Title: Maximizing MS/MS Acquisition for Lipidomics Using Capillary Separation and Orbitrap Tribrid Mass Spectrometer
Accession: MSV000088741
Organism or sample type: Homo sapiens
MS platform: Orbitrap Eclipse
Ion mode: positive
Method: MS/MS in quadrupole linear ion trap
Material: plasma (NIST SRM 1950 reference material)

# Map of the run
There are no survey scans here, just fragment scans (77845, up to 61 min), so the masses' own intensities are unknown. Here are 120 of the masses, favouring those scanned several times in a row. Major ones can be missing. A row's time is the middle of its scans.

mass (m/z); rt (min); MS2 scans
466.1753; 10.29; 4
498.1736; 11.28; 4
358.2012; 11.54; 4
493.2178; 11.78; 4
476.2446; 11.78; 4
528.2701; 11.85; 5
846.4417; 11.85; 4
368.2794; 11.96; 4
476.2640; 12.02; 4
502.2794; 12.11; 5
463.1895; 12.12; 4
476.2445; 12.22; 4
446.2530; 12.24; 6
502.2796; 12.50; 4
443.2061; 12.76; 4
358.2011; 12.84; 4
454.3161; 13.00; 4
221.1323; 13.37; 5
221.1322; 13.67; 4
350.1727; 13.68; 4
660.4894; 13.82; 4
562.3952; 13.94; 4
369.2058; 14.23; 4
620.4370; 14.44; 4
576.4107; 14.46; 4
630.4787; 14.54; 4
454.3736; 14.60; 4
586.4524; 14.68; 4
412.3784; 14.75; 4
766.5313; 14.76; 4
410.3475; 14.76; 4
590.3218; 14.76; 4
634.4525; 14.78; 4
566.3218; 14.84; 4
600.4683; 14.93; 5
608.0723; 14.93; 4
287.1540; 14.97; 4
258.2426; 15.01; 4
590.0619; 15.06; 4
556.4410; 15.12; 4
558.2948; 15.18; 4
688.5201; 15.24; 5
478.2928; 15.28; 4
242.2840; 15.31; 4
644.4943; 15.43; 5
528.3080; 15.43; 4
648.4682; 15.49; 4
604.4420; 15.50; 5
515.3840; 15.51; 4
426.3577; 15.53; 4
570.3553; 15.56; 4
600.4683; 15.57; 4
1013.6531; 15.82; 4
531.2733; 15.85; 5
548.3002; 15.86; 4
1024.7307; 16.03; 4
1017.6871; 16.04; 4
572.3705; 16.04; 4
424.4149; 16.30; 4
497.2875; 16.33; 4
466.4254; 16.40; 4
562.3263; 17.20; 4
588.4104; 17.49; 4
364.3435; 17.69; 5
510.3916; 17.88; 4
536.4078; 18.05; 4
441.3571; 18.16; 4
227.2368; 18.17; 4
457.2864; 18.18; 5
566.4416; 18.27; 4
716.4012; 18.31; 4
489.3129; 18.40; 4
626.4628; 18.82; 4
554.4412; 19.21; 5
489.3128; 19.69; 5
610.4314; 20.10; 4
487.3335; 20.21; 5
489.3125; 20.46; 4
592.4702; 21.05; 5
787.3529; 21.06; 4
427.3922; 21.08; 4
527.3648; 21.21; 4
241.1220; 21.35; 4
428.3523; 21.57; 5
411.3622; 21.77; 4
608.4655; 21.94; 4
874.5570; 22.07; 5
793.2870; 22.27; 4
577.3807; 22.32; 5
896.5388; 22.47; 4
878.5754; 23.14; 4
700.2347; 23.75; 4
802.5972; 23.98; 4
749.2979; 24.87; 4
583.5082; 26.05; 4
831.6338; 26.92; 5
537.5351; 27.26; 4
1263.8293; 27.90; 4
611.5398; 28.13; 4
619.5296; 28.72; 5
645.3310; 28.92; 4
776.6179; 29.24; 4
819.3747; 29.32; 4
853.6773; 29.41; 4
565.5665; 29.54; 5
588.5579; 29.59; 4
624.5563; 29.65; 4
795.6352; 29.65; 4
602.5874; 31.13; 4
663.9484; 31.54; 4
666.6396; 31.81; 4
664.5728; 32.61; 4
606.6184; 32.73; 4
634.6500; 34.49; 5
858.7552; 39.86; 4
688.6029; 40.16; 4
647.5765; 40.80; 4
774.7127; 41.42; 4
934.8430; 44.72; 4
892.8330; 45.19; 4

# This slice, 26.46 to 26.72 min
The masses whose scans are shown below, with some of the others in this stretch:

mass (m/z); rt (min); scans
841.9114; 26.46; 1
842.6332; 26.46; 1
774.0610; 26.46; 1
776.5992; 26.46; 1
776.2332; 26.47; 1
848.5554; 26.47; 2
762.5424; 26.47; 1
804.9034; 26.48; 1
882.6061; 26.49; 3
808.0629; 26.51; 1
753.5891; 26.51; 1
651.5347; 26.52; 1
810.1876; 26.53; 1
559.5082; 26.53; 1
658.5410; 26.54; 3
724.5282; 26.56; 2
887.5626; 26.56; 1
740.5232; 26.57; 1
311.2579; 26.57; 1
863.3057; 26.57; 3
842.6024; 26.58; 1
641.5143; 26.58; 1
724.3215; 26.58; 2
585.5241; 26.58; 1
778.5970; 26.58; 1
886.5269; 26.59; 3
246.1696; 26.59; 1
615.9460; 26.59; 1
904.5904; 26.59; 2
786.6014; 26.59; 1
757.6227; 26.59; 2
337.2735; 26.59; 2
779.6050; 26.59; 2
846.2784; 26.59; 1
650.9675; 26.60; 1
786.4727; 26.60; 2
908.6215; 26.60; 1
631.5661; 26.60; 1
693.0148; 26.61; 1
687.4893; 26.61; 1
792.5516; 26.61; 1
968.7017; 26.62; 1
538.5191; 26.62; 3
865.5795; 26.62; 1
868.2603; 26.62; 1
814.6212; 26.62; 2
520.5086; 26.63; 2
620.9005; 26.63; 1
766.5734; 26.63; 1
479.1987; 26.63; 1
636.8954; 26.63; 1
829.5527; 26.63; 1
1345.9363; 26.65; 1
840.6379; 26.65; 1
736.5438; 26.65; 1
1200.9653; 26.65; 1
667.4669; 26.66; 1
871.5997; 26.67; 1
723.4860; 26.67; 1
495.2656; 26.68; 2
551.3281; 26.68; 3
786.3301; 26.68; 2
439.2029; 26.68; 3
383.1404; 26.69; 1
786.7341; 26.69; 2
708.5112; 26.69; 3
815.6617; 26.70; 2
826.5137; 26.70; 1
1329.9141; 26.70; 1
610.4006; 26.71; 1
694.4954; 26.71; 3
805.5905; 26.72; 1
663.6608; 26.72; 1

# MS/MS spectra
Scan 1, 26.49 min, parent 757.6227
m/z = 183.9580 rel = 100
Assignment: Best ion formula, uncertain: C43H86N2O6P+. This ion alone may not settle the call. Much of the strong signal is not assigned to this ion.

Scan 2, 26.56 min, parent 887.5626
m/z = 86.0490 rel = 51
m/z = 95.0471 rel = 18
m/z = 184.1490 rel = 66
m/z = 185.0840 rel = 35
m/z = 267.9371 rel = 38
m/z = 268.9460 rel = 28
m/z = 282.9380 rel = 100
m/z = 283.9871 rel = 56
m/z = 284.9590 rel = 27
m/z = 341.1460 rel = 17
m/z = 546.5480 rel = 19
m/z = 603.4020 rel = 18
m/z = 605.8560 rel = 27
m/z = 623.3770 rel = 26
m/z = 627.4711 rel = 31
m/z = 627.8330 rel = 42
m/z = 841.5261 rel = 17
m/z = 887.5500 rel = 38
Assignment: Best ion formula, uncertain: C45H85NaO13P+. This ion alone may not settle the call.

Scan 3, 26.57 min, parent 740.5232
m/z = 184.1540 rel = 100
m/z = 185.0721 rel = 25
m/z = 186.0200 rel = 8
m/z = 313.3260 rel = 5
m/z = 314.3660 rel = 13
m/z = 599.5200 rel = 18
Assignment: Best ion formula, uncertain: C41H75NO8P+. Much of the strong signal is not assigned to this ion.

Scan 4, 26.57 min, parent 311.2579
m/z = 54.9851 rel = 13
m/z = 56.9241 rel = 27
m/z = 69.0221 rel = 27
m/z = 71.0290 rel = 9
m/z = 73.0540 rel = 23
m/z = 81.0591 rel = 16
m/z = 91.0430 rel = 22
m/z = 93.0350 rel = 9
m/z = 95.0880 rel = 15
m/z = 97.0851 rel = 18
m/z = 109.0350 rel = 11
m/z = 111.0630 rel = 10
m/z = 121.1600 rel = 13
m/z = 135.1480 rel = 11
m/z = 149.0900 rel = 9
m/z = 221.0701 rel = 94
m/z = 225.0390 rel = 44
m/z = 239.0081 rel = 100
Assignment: Best ion formula, uncertain: C19H35O3+. Much of the strong signal is not assigned to this ion.

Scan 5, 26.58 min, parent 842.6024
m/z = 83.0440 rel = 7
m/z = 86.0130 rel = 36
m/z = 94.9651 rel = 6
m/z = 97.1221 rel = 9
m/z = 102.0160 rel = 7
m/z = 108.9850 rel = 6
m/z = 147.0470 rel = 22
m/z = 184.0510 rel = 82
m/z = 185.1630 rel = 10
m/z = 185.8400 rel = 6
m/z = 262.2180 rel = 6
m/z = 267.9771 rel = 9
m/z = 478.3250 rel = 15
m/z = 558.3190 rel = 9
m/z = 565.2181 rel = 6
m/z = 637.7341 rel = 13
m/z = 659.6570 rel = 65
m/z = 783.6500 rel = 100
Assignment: Best ion formula, uncertain: C48H86NNaO7P+. This ion alone may not settle the call. Confidence 0.63.
Peak assignments:
102.0160: CH5NNaO3+
478.3250: C22H50NNaO6P+

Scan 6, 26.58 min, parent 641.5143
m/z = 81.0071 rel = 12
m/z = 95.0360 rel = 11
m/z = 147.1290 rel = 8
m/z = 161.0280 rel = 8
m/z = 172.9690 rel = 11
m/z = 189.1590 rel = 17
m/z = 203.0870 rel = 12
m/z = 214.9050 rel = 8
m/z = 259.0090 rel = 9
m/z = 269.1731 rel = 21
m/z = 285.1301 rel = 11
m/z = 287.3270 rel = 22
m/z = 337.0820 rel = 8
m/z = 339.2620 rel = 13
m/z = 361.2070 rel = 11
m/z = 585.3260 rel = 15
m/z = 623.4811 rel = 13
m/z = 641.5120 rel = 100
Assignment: Best ion formula, uncertain: C41H69O5+. This ion alone may not settle the call.

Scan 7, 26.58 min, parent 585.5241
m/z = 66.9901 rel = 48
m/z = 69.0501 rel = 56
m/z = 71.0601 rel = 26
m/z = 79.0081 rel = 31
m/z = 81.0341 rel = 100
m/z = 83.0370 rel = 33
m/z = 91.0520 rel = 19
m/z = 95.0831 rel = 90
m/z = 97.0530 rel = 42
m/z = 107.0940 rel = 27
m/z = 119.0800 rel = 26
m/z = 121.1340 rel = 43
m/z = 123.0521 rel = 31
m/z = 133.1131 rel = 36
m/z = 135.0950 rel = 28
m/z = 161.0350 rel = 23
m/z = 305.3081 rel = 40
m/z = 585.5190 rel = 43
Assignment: Best ion formula, uncertain: C39H69O3+.

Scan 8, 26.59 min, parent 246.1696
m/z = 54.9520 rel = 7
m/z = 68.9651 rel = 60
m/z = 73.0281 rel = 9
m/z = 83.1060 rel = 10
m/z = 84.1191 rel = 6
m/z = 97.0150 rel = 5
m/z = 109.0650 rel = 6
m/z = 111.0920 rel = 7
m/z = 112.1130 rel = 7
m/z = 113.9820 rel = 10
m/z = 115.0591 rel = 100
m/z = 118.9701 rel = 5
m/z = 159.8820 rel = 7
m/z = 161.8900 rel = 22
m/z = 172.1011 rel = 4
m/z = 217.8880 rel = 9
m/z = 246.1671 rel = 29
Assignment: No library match. No confident formula.

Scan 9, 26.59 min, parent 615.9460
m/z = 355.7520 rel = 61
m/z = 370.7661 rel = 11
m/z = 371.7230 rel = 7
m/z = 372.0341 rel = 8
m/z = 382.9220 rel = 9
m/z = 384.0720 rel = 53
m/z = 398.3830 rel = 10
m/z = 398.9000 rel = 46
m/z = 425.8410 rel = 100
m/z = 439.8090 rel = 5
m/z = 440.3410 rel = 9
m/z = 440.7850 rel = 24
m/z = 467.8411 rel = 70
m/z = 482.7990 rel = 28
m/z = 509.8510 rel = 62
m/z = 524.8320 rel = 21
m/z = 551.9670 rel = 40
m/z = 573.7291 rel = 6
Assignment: Likely inorganic or metal-containing ion. Confidence 0.65.

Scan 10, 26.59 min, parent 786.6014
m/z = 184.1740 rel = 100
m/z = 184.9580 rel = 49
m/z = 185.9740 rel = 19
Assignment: Best ion formula, uncertain: C44H85NO8P+. Much of the strong signal is not assigned to this ion.

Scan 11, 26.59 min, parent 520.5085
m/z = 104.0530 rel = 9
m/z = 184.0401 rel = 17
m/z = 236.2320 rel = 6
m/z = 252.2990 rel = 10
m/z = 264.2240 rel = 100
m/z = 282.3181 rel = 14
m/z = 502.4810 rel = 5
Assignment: Best ion formula, uncertain: C34H66NO2+. Much of the strong signal is not assigned to this ion.

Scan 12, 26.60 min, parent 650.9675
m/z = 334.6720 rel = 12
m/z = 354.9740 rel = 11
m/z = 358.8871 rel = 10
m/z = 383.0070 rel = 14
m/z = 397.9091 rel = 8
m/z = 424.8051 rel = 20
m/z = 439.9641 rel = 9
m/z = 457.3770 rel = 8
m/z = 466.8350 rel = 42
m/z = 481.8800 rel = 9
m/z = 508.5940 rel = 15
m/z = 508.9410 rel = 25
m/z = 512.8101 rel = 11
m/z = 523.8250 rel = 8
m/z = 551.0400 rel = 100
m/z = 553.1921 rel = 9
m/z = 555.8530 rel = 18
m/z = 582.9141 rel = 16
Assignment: Likely inorganic or metal-containing ion. Confidence 0.65.

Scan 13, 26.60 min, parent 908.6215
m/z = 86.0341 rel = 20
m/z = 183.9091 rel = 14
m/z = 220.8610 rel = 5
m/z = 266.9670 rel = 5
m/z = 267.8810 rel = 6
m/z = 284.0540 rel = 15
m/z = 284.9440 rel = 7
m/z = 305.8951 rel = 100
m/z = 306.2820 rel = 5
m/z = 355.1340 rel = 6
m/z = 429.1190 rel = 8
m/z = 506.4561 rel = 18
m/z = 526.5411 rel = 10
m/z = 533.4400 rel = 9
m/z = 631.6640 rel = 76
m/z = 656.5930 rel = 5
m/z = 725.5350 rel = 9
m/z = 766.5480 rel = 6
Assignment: Best ion formula, uncertain: C47H91NO13P+. This ion alone may not settle the call.

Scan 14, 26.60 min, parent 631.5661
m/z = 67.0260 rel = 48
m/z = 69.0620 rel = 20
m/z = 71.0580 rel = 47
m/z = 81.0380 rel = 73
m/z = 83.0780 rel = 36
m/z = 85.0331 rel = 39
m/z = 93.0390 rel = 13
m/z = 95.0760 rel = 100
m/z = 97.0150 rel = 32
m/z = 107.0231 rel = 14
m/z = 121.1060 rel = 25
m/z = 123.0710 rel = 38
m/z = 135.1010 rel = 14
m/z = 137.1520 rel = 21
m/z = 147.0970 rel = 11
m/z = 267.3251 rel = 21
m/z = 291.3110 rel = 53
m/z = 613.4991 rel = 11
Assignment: Best ion formula, uncertain: C41H75O4+.

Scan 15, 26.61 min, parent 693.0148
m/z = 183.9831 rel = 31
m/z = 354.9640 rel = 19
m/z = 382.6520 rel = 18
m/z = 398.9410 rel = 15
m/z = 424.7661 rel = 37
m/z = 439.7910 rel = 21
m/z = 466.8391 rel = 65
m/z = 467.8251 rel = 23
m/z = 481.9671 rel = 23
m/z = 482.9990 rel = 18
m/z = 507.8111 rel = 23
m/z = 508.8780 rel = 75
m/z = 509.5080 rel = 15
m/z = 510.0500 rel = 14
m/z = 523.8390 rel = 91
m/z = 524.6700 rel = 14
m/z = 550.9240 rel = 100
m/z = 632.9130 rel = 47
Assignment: Likely inorganic or metal-containing ion. Confidence 0.65.

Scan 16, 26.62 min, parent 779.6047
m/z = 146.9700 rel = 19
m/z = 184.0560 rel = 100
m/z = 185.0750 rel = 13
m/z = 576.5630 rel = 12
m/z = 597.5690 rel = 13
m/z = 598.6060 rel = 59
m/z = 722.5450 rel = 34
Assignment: Ion formula C43H85N2NaO6P+; adduct and structure open. This scan alone may not settle the call.

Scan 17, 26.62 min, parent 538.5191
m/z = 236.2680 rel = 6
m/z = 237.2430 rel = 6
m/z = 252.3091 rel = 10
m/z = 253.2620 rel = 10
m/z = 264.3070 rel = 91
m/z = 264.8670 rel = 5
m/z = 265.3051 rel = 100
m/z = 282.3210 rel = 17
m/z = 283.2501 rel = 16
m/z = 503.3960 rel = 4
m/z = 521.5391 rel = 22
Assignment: Ion formula C34H68NO3+; adduct and structure open. This scan alone may not settle the call. Much of the strong signal is not assigned to this ion.

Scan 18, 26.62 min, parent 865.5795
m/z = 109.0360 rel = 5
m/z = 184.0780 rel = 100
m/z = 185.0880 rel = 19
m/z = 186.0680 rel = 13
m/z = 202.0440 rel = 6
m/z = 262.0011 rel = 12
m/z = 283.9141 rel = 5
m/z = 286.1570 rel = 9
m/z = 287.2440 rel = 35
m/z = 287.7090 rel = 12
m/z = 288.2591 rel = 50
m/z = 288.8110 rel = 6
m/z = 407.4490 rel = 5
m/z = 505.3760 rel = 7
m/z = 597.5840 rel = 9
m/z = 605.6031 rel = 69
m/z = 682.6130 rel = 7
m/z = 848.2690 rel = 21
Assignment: Best ion formula, uncertain: C45H86O13P+. This ion alone may not settle the call. Much of the strong signal is not assigned to this ion.

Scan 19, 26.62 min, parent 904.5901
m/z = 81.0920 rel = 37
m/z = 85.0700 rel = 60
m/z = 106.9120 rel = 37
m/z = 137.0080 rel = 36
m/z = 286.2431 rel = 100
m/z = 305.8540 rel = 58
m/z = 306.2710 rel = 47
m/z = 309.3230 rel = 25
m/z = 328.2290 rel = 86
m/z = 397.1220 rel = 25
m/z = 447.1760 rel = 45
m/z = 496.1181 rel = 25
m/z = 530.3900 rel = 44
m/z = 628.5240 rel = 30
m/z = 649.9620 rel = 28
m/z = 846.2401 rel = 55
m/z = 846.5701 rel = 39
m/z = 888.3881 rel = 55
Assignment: Best ion formula, uncertain: C45H88NNaO13P+. This ion alone may not settle the call.

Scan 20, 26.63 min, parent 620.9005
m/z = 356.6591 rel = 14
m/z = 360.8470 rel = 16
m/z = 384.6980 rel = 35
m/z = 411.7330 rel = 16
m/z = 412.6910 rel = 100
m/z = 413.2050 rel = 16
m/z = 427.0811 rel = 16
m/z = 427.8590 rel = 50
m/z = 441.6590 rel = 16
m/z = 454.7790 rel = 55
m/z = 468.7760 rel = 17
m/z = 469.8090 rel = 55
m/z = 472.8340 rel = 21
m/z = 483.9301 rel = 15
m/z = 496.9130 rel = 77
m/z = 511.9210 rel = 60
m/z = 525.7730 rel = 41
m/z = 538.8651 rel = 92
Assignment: Likely inorganic or metal-containing ion. Confidence 0.65.

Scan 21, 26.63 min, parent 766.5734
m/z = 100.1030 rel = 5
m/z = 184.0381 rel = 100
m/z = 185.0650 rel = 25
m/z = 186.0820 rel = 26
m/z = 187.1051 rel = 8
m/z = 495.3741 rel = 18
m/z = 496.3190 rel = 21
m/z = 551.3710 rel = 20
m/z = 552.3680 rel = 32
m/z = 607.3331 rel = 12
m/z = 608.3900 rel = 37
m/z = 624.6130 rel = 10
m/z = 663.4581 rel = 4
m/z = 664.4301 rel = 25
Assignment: Best ion formula, uncertain: C44H81NO7P+.

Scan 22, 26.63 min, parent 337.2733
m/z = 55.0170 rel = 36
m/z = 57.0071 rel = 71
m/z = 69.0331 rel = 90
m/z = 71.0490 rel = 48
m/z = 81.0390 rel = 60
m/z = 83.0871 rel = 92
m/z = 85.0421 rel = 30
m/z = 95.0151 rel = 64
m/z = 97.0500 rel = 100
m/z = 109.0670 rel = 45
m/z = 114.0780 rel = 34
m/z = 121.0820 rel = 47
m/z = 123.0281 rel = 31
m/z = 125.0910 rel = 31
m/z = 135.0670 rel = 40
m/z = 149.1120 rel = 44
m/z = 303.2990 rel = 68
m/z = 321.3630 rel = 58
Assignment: Best ion formula, uncertain: C21H37O3+. Much of the strong signal is not assigned to this ion.

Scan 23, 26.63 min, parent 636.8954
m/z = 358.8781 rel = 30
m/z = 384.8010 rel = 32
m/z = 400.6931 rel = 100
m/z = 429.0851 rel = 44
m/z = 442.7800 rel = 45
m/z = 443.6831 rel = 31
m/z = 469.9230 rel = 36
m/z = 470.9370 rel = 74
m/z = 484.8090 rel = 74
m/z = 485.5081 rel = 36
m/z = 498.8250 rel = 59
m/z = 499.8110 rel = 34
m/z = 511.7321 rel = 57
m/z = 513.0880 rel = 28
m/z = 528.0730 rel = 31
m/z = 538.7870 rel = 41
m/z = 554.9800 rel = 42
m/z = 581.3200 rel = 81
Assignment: Likely inorganic or metal-containing ion. Confidence 0.65.

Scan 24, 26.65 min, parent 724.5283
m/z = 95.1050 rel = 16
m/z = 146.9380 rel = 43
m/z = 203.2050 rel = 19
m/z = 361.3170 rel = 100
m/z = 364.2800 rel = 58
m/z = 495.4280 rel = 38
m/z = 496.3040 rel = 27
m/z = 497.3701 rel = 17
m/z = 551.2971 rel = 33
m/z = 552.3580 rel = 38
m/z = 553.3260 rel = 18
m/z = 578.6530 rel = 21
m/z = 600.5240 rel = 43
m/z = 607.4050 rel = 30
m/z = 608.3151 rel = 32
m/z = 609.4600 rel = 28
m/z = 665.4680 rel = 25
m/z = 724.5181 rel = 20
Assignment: Best ion formula, uncertain: C41H75NO7P+. This scan alone may not settle the call.

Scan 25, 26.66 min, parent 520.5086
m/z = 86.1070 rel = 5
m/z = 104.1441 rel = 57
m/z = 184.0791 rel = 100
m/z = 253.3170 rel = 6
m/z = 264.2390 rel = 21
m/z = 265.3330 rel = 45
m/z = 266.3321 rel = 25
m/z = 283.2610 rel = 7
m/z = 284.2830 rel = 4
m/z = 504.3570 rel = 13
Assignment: Ion formula C34H66NO2+; adduct and structure open. This scan alone may not settle the call. Much of the strong signal is not assigned to this ion.

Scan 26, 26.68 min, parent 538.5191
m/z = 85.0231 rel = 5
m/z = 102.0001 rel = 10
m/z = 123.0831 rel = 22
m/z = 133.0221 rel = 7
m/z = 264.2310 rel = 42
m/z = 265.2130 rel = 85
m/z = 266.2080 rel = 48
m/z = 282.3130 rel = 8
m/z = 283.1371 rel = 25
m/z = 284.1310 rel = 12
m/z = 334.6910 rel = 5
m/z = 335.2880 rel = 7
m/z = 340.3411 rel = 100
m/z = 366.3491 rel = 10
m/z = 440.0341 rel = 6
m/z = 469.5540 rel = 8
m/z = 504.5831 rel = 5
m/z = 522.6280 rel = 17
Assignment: Best ion formula, uncertain: C34H68NO3+. Much of the strong signal is not assigned to this ion.

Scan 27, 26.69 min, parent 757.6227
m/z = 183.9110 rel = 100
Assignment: Best ion formula, uncertain: C43H86N2O6P+. This ion alone may not settle the call. Much of the strong signal is not assigned to this ion.

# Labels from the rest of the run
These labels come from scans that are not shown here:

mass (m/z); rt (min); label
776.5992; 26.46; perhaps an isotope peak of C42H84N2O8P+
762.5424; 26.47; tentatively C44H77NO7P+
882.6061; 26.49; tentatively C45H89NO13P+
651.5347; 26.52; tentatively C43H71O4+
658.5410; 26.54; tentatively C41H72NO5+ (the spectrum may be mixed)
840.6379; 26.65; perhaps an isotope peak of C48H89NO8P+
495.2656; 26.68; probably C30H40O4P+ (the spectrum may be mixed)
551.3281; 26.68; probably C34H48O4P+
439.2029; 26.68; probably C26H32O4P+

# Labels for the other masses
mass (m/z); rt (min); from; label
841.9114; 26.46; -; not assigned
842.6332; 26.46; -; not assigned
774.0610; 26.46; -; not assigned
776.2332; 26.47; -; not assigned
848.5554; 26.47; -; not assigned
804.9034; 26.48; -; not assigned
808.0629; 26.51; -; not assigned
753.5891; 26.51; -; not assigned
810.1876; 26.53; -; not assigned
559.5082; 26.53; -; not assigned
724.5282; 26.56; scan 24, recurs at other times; tentatively C41H75NO7P+ (perhaps background, or a peak's tail)
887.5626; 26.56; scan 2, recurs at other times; tentatively C45H85NaO13P+ (perhaps background, or a peak's tail)
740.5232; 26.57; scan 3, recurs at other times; tentatively C41H75NO8P+ (the spectrum may be mixed) (perhaps background, or a peak's tail)
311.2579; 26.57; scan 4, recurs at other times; tentatively C19H35O3+ (the spectrum may be mixed) (perhaps background, or a peak's tail)
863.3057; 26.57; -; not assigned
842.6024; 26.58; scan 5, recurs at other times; tentatively C48H86NNaO7P+ (perhaps background, or a peak's tail)
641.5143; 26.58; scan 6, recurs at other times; tentatively C41H69O5+ (perhaps background, or a peak's tail)
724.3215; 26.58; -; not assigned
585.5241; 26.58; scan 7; tentatively C39H69O3+
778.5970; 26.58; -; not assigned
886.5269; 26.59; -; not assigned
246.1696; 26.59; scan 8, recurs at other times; not assigned (perhaps background, or a peak's tail)
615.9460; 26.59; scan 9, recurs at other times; probably an inorganic or metal-containing ion (perhaps background, or a peak's tail)
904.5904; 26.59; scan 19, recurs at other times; tentatively C45H88NNaO13P+ (perhaps background, or a peak's tail)
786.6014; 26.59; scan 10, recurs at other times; tentatively C44H85NO8P+ (the spectrum may be mixed) (perhaps background, or a peak's tail)
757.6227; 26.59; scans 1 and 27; tentatively C43H86N2O6P+ (the spectrum may be mixed)
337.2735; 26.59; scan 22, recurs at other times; tentatively C21H37O3+ (the spectrum may be mixed) (perhaps background, or a peak's tail)
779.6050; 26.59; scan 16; probably C43H85N2NaO6P+
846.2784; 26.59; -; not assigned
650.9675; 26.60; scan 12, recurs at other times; probably an inorganic or metal-containing ion (perhaps background, or a peak's tail)
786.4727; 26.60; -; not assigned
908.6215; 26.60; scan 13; tentatively C47H91NO13P+
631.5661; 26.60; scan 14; tentatively C41H75O4+
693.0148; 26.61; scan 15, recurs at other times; probably an inorganic or metal-containing ion (perhaps background, or a peak's tail)
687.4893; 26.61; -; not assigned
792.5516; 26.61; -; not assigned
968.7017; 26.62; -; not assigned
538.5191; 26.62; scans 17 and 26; probably C34H68NO3+ (the spectrum may be mixed)
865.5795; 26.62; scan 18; tentatively C45H86O13P+ (the spectrum may be mixed)
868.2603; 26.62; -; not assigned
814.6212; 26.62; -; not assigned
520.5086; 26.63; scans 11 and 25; tentatively C34H66NO2+ (the spectrum may be mixed)
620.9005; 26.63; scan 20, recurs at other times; probably an inorganic or metal-containing ion (perhaps background, or a peak's tail)
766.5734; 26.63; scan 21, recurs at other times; tentatively C44H81NO7P+ (perhaps background, or a peak's tail)
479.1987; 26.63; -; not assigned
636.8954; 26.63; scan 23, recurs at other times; probably an inorganic or metal-containing ion (perhaps background, or a peak's tail)
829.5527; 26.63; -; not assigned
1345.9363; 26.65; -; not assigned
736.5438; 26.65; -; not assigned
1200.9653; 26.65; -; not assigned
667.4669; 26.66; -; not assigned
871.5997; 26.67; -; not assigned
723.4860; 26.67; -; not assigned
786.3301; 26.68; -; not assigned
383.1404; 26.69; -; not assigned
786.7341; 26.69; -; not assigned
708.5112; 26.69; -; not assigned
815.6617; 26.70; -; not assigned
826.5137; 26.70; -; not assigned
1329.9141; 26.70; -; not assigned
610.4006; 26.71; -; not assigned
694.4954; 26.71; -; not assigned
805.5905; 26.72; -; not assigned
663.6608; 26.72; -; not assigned